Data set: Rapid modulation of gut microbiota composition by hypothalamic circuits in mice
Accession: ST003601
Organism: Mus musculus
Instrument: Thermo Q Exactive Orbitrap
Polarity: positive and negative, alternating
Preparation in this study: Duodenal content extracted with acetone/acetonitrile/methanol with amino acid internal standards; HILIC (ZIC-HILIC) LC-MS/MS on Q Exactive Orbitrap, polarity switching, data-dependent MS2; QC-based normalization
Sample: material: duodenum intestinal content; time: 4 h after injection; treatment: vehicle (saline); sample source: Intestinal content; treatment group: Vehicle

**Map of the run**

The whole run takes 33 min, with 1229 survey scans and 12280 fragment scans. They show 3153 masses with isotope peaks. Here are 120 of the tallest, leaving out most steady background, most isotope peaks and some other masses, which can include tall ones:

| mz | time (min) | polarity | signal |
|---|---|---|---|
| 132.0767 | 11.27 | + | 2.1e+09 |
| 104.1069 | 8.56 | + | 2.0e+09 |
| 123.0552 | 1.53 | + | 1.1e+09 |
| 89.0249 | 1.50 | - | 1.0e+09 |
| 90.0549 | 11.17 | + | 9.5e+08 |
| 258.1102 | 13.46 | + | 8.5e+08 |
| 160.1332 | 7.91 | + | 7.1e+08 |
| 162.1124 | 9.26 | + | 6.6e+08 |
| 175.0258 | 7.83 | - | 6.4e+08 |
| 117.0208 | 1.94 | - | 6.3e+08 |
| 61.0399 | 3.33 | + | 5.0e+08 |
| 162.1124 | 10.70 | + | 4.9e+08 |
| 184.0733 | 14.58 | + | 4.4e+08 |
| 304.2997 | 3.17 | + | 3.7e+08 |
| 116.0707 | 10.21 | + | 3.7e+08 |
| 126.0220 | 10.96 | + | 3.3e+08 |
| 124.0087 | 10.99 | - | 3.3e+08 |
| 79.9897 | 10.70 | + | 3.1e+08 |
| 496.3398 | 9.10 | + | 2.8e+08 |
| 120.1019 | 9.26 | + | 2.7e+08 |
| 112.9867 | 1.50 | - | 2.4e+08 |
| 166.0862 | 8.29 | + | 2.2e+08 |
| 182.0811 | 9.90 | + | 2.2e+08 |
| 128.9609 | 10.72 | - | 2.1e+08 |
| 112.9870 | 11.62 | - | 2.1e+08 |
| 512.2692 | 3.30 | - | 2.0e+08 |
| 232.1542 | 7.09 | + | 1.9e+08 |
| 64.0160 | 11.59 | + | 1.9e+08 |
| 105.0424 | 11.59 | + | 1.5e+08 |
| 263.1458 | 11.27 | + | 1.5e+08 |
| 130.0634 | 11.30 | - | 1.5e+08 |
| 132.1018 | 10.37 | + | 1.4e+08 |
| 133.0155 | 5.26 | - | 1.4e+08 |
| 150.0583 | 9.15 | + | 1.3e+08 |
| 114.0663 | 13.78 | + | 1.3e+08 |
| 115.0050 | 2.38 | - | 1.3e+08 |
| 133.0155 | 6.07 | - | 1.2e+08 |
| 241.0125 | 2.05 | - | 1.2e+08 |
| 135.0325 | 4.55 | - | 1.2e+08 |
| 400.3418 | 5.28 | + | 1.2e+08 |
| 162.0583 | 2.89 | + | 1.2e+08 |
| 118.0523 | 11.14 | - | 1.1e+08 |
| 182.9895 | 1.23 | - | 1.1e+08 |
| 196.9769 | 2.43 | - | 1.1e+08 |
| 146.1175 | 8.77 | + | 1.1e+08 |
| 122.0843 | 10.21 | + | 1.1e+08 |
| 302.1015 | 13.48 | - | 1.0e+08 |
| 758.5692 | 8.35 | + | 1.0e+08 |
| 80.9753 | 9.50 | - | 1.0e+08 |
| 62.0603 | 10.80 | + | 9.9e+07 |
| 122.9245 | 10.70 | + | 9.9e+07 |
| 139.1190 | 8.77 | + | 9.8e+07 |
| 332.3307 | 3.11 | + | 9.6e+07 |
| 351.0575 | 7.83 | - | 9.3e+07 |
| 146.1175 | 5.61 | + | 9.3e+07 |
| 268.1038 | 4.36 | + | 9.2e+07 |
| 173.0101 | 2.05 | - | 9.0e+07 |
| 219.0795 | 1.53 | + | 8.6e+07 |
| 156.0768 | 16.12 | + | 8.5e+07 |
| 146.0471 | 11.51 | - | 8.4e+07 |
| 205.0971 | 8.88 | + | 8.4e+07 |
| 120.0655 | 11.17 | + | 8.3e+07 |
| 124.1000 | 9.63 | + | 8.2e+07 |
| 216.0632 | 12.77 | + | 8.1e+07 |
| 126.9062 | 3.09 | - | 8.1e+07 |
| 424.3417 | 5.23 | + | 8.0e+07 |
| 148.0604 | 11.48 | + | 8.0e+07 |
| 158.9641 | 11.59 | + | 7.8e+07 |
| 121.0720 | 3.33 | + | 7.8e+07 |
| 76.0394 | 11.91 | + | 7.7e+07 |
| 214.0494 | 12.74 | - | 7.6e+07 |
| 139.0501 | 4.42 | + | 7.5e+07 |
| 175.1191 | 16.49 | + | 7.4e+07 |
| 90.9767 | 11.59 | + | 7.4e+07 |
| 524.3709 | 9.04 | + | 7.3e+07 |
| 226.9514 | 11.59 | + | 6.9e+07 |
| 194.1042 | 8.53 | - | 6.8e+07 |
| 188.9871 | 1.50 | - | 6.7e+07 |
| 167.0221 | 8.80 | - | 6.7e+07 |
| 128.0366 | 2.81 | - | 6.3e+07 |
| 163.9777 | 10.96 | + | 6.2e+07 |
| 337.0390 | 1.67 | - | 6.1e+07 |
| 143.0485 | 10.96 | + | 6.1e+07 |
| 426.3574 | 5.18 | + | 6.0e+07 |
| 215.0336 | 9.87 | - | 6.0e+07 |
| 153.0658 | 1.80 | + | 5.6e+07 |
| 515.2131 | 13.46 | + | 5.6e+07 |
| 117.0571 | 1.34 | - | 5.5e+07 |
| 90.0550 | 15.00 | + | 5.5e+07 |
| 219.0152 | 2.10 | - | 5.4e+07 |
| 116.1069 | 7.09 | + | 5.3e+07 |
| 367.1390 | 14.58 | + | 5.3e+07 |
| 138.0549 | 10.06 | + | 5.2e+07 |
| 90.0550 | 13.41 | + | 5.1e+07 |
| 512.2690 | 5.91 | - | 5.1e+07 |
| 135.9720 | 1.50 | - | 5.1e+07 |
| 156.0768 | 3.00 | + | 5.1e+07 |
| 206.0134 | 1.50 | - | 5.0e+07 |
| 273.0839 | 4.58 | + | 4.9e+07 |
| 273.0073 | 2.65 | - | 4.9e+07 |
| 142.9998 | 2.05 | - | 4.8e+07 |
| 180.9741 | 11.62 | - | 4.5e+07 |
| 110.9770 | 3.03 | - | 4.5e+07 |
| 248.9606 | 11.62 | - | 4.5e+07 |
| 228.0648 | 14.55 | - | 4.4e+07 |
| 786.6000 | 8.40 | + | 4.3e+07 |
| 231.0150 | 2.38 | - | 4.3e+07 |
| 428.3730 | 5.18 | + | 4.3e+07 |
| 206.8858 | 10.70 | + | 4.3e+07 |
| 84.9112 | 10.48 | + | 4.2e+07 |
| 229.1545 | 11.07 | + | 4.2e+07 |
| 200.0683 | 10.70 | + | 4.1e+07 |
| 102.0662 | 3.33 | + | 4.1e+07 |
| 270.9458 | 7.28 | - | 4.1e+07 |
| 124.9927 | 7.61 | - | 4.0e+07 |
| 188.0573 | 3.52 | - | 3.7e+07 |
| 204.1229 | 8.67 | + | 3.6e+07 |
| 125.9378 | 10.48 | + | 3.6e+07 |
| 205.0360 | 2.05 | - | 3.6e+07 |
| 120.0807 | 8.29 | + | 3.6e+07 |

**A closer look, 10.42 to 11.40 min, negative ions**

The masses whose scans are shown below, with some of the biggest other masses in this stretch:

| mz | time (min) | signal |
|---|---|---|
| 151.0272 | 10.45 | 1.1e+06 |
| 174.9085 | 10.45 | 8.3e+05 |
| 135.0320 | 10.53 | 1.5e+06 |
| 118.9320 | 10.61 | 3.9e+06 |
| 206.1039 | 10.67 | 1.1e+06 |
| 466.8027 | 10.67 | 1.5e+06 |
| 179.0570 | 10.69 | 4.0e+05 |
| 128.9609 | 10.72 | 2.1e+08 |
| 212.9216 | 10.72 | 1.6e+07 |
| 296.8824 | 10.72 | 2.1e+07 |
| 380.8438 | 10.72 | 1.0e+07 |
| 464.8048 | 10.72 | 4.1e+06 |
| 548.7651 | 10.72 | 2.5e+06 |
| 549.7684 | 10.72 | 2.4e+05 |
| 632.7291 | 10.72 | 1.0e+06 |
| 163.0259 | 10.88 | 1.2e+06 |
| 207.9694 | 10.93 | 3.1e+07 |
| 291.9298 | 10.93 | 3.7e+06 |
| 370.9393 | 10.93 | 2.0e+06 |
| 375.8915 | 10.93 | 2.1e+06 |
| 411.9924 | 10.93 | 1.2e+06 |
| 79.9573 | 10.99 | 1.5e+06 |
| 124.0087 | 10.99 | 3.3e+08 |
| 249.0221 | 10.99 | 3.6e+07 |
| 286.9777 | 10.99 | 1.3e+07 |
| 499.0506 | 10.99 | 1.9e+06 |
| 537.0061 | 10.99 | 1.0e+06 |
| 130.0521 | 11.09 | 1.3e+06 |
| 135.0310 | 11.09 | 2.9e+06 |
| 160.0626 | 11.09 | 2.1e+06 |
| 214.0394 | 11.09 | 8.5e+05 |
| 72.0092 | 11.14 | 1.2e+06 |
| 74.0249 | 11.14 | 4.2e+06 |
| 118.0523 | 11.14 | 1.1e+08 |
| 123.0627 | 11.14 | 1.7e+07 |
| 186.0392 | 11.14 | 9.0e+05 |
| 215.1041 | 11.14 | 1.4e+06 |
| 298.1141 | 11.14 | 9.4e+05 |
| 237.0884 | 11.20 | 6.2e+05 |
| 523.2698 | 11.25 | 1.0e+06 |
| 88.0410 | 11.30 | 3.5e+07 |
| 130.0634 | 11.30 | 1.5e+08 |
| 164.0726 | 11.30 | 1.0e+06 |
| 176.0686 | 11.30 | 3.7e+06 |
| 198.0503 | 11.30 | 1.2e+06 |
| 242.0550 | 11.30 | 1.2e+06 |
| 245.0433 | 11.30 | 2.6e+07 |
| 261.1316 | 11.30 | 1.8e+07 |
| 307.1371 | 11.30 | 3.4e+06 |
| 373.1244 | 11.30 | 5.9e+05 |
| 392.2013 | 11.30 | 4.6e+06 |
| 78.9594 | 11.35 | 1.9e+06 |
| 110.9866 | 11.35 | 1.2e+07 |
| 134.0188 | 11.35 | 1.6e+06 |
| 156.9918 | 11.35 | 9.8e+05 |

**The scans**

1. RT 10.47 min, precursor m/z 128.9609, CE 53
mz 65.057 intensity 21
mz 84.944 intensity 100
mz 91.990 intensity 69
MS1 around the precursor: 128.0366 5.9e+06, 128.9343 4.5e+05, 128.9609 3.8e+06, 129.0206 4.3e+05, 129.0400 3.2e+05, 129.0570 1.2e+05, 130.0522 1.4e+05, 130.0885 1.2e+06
Likely inorganic or metal-containing ion. This scan alone may not settle the call. Confidence 0.78.

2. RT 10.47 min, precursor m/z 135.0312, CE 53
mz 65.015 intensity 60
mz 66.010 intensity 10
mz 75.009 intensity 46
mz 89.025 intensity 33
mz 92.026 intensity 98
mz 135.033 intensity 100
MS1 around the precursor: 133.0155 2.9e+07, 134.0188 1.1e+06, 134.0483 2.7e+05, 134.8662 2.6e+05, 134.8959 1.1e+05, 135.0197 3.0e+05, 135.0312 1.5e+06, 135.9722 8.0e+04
Composition C5H3N4O-; not identified further. Confidence 1.00.
Annotated peaks:
  m/z 65.015 C3HN2- loss of C2H2N2O
  m/z 92.026 C4H2N3- loss of HNCO
  m/z 135.033 C5H3N4O- (precursor)

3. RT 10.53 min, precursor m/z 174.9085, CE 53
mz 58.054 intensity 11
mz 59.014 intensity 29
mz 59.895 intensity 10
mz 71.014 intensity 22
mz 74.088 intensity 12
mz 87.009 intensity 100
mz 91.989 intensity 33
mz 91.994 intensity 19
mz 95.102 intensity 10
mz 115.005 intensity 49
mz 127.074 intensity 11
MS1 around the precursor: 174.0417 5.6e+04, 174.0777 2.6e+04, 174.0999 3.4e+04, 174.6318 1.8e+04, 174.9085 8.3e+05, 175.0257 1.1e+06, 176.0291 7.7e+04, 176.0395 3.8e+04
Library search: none. No formula scored well. The spectrum may be mixed.

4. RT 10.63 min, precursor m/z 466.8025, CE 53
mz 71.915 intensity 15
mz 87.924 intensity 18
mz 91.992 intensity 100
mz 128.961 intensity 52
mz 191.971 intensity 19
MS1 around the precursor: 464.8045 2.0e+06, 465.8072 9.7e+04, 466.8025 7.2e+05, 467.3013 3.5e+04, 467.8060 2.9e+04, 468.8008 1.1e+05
Likely inorganic or metal-containing ion. Confidence 0.65.

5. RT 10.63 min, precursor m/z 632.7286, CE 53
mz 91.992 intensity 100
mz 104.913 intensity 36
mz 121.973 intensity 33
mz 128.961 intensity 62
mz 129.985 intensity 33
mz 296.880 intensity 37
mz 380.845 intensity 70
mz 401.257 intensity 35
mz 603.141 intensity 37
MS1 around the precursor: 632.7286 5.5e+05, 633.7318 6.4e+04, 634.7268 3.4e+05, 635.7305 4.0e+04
Likely inorganic or metal-containing ion. Confidence 0.65.

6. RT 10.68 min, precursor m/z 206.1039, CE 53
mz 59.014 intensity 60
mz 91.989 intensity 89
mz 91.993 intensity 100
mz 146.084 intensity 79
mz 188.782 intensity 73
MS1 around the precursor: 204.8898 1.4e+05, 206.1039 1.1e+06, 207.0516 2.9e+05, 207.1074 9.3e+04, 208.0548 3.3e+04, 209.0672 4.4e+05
Ion formula probably C8H16NO5-. This scan alone may not settle the call. Some main peaks are unassigned, so the spectrum may be mixed.

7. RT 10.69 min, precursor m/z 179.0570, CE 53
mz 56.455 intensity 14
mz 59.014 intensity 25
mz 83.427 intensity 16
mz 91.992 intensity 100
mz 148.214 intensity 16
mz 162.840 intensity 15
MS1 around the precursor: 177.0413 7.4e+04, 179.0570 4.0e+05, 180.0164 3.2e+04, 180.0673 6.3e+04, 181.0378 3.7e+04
Ion formula probably C7H7N4O2-. This scan alone may not settle the call. Some main peaks are unassigned, so the spectrum may be mixed.

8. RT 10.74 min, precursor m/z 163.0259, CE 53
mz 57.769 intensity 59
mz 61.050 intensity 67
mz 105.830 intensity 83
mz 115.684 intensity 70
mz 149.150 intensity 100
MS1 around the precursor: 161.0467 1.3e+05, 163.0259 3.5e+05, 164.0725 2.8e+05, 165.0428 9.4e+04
Ion formula probably C6H3N4O2-. This scan alone may not settle the call. Some main peaks are unassigned, so the spectrum may be mixed.

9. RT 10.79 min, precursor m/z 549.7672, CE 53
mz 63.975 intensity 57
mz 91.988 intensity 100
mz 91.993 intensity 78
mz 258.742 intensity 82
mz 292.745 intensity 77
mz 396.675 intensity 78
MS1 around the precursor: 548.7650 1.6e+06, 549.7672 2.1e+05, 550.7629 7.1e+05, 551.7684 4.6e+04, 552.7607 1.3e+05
Likely inorganic or metal-containing ion. Confidence 0.65.

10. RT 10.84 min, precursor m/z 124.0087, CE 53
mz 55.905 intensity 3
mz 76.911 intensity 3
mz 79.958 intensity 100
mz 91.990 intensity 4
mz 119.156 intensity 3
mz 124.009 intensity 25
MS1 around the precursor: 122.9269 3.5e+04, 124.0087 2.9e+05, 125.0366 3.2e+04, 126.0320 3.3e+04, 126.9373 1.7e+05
Likely inorganic or metal-containing ion. Confidence 0.65.

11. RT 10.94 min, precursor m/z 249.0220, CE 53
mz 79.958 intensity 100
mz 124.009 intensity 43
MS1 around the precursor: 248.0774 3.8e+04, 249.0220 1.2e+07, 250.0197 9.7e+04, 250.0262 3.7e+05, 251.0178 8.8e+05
Likely calcium adduct ion: CaC12H7N3O-. Confidence 0.71.

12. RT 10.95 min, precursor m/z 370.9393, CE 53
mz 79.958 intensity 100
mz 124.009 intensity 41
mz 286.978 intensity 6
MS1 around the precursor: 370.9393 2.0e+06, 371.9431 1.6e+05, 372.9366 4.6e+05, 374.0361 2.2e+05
Likely inorganic or metal-containing ion. Confidence 0.80.

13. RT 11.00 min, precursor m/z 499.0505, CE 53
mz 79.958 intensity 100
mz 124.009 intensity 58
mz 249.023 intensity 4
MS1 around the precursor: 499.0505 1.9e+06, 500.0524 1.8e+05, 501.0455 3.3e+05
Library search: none. Candidate ion formulas, none certain: C17H24O11PS2-, score 0.09.

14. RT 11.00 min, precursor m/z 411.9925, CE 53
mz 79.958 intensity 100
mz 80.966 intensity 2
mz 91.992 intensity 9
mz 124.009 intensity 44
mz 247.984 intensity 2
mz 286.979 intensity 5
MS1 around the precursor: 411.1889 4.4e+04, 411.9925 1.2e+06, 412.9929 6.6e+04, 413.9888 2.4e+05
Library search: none. Candidate ion formulas, none certain: C14H12N3O6P2S-, score 0.15.

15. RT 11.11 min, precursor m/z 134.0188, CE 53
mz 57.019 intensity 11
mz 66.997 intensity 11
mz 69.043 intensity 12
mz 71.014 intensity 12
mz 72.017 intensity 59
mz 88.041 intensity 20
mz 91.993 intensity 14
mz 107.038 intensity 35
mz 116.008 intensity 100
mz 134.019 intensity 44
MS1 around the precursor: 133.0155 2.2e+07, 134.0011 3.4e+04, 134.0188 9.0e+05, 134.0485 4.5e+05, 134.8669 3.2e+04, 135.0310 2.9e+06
Ion formula probably C5HN4O-. The selected precursor is its M+1 isotope peak.

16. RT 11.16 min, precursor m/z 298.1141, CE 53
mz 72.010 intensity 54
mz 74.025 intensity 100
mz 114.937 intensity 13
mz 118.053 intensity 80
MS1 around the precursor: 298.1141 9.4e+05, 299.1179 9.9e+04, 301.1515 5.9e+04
Composition C10H20NO9-; not identified further. This scan alone may not settle the call. Confidence 0.97.
Possible structures for C9H19NO7 [M+HCOO]- (probability):
  0.14 CC(O)C(N)C(=O)OCC(O)C(O)C(O)CO (in silico)
  0.86 other
Annotated peaks:
  m/z 72.010 C2H2NO2-
  m/z 74.025 C2H4NO2-

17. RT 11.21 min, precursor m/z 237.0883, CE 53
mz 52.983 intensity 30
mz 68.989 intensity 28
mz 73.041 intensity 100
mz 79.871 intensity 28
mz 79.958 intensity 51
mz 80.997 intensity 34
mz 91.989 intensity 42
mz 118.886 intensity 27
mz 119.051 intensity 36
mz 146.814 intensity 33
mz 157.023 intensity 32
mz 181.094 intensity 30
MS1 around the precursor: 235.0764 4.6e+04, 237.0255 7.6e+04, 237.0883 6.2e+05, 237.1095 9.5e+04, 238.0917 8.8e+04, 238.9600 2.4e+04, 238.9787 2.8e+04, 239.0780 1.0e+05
Tentatively Gly-Tyr, NCC(=O)NC(Cc1ccc(O)cc1)C(=O)O or a related isomer (C11H14N2O4, [M-H]-). Some main peaks are unassigned, so the spectrum may be mixed.

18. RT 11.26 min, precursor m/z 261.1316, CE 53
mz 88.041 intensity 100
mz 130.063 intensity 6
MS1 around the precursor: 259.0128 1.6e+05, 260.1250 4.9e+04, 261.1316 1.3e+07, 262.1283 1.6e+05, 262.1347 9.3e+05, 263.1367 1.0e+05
Ion formula probably C8H17N6O4-. This scan alone may not settle the call. Confidence 0.80.
Annotated peaks:
  m/z 88.041 C3H6NO2-

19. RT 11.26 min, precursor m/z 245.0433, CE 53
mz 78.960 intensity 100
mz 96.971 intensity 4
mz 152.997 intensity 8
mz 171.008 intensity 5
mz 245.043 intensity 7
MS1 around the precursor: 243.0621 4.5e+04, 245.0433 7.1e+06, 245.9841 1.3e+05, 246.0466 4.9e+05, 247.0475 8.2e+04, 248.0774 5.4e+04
[M-H]- of C6H15O8P; best candidate, uncertain: glycero-3-phospho-(1'-glycerol), O=P(O)(OCC(O)CO)OCC(O)CO. Confidence 0.57.
Possible structures for C6H15O8P [M-H]- (probability):
  0.57 glycero-3-phospho-(1'-glycerol), O=P(O)(OCC(O)CO)OCC(O)CO
  0.08 bis(1,3-dihydroxypropan-2-yl) hydrogen phosphate, O=P(O)(OC(CO)CO)OC(CO)CO
  0.35 other
Annotated peaks:
  m/z 78.960 O3P-
  m/z 245.043 C6H14O8P- (precursor)

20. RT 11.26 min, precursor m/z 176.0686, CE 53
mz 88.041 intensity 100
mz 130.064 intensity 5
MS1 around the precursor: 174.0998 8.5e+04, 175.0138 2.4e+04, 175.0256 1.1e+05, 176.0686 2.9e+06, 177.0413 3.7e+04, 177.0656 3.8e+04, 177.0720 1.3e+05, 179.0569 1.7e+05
Ion formula probably C5H10N3O4-. Confidence 0.81.
Annotated peaks:
  m/z 88.041 C3H6NO2- loss of C2H4N2O2

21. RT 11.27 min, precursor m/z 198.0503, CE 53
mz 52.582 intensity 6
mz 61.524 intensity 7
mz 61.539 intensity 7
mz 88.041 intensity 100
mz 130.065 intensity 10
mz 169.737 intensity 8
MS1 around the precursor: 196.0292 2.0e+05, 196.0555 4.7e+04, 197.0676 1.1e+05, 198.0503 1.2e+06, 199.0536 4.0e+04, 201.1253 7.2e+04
Elutes with scan 20, and the two masses fit one molecule, C4H9N3O2, as [M+HCOO]- there and [M-H+HCOONa]- here. So this ion is probably C5H9N3NaO4-.
Annotated peaks:
  m/z 88.041 C3H6NO2-

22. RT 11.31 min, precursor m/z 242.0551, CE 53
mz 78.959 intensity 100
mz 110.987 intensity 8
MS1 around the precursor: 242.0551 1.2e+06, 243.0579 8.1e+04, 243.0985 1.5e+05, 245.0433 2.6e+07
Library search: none. Candidate ion formulas, none certain: C5H13N3O6P-, score 0.18.

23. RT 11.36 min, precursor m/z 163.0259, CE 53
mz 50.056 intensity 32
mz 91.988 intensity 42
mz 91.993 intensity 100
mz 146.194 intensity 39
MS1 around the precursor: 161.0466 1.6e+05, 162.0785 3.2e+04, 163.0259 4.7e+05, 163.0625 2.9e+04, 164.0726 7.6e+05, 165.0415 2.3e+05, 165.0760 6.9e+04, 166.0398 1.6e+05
Ion formula probably C6H3N4O2-. Some main peaks are unassigned, so the spectrum may be mixed.

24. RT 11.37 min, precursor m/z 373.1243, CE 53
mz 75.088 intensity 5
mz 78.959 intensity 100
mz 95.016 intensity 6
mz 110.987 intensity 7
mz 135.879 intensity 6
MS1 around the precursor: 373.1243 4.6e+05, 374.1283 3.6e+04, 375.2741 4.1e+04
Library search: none. No formula scored well.

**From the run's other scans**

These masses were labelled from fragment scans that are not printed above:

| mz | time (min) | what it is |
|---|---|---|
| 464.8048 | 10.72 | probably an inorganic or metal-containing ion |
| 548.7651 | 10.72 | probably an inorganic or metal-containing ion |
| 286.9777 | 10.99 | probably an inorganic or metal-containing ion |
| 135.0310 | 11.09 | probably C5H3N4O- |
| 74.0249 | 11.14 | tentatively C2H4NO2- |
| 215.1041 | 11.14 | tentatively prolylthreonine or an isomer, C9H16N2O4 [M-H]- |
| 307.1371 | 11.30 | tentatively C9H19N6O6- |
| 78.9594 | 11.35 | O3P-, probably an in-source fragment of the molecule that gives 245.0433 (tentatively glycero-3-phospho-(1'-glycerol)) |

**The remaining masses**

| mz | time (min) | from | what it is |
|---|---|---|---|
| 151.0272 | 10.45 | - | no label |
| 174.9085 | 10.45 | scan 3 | no label |
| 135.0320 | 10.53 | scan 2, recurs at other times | C5H3N4O- (perhaps background, or a peak's tail) |
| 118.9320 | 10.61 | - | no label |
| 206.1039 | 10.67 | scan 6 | tentatively C8H16NO5- (the spectrum may be mixed) |
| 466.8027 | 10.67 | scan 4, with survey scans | probably an isotope peak of 464.8048 |
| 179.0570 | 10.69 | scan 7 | tentatively C7H7N4O2- (the spectrum may be mixed) |
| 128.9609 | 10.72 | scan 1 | probably an inorganic or metal-containing ion |
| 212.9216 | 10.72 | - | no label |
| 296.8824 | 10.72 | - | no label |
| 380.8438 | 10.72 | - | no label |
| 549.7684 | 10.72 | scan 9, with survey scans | probably an isotope peak of 548.7651 |
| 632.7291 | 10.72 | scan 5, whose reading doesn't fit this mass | no label |
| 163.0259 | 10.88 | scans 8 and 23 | tentatively C6H3N4O2- (the spectrum may be mixed) |
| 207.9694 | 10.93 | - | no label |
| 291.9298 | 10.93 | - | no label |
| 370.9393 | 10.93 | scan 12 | probably an inorganic or metal-containing ion |
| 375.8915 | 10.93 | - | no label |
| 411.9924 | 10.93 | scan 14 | no label |
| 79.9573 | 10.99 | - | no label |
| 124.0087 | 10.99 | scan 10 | probably an inorganic or metal-containing ion |
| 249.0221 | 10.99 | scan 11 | probably a calcium adduct ion |
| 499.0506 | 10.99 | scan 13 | no label |
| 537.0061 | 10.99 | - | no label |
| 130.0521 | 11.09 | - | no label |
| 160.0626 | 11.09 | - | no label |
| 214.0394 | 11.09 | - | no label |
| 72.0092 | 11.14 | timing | probably an in-source fragment of the molecule that gives 298.1141 (C10H20NO9-) |
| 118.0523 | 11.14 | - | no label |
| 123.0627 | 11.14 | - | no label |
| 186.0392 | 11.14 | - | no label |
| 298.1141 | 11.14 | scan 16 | probably C10H20NO9- |
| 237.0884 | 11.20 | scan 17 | tentatively Gly-Tyr or an isomer, C11H14N2O4 [M-H]- (the spectrum may be mixed) |
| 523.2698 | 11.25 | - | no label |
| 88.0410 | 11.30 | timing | probably an in-source fragment of the molecule that gives 261.1316 (tentatively C8H17N6O4-) |
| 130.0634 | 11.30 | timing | probably [M-H]- of the molecule that gives 176.0686 (tentatively C4H9N3O2) |
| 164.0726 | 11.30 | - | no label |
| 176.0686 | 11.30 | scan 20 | tentatively C5H10N3O4-, which with 130.0634 and 198.0503 fits [M+HCOO]- of C4H9N3O2 |
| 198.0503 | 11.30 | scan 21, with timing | probably [M-H+HCOONa]- of the molecule that gives 176.0686 (tentatively C4H9N3O2) |
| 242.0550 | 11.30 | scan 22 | no label |
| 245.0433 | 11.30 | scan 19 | tentatively glycero-3-phospho-(1'-glycerol), C6H15O8P [M-H]- |
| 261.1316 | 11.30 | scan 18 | tentatively C8H17N6O4- |
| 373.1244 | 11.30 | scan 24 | no label |
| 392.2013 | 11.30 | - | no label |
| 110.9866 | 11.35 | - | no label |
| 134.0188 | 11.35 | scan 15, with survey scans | probably an isotope peak of 133.0155 |
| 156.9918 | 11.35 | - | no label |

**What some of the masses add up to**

- At 11.30 min, 2 masses probably come from one molecule, tentatively glycero-3-phospho-(1'-glycerol) (C6H15O8P): 245.0433 [M-H]- and 78.9594 fragment.
- At 11.30 min, 3 masses probably come from one molecule, C4H9N3O2: 176.0686 [M+HCOO]-, 130.0634 [M-H]- and 198.0503 [M-H+HCOONa]-.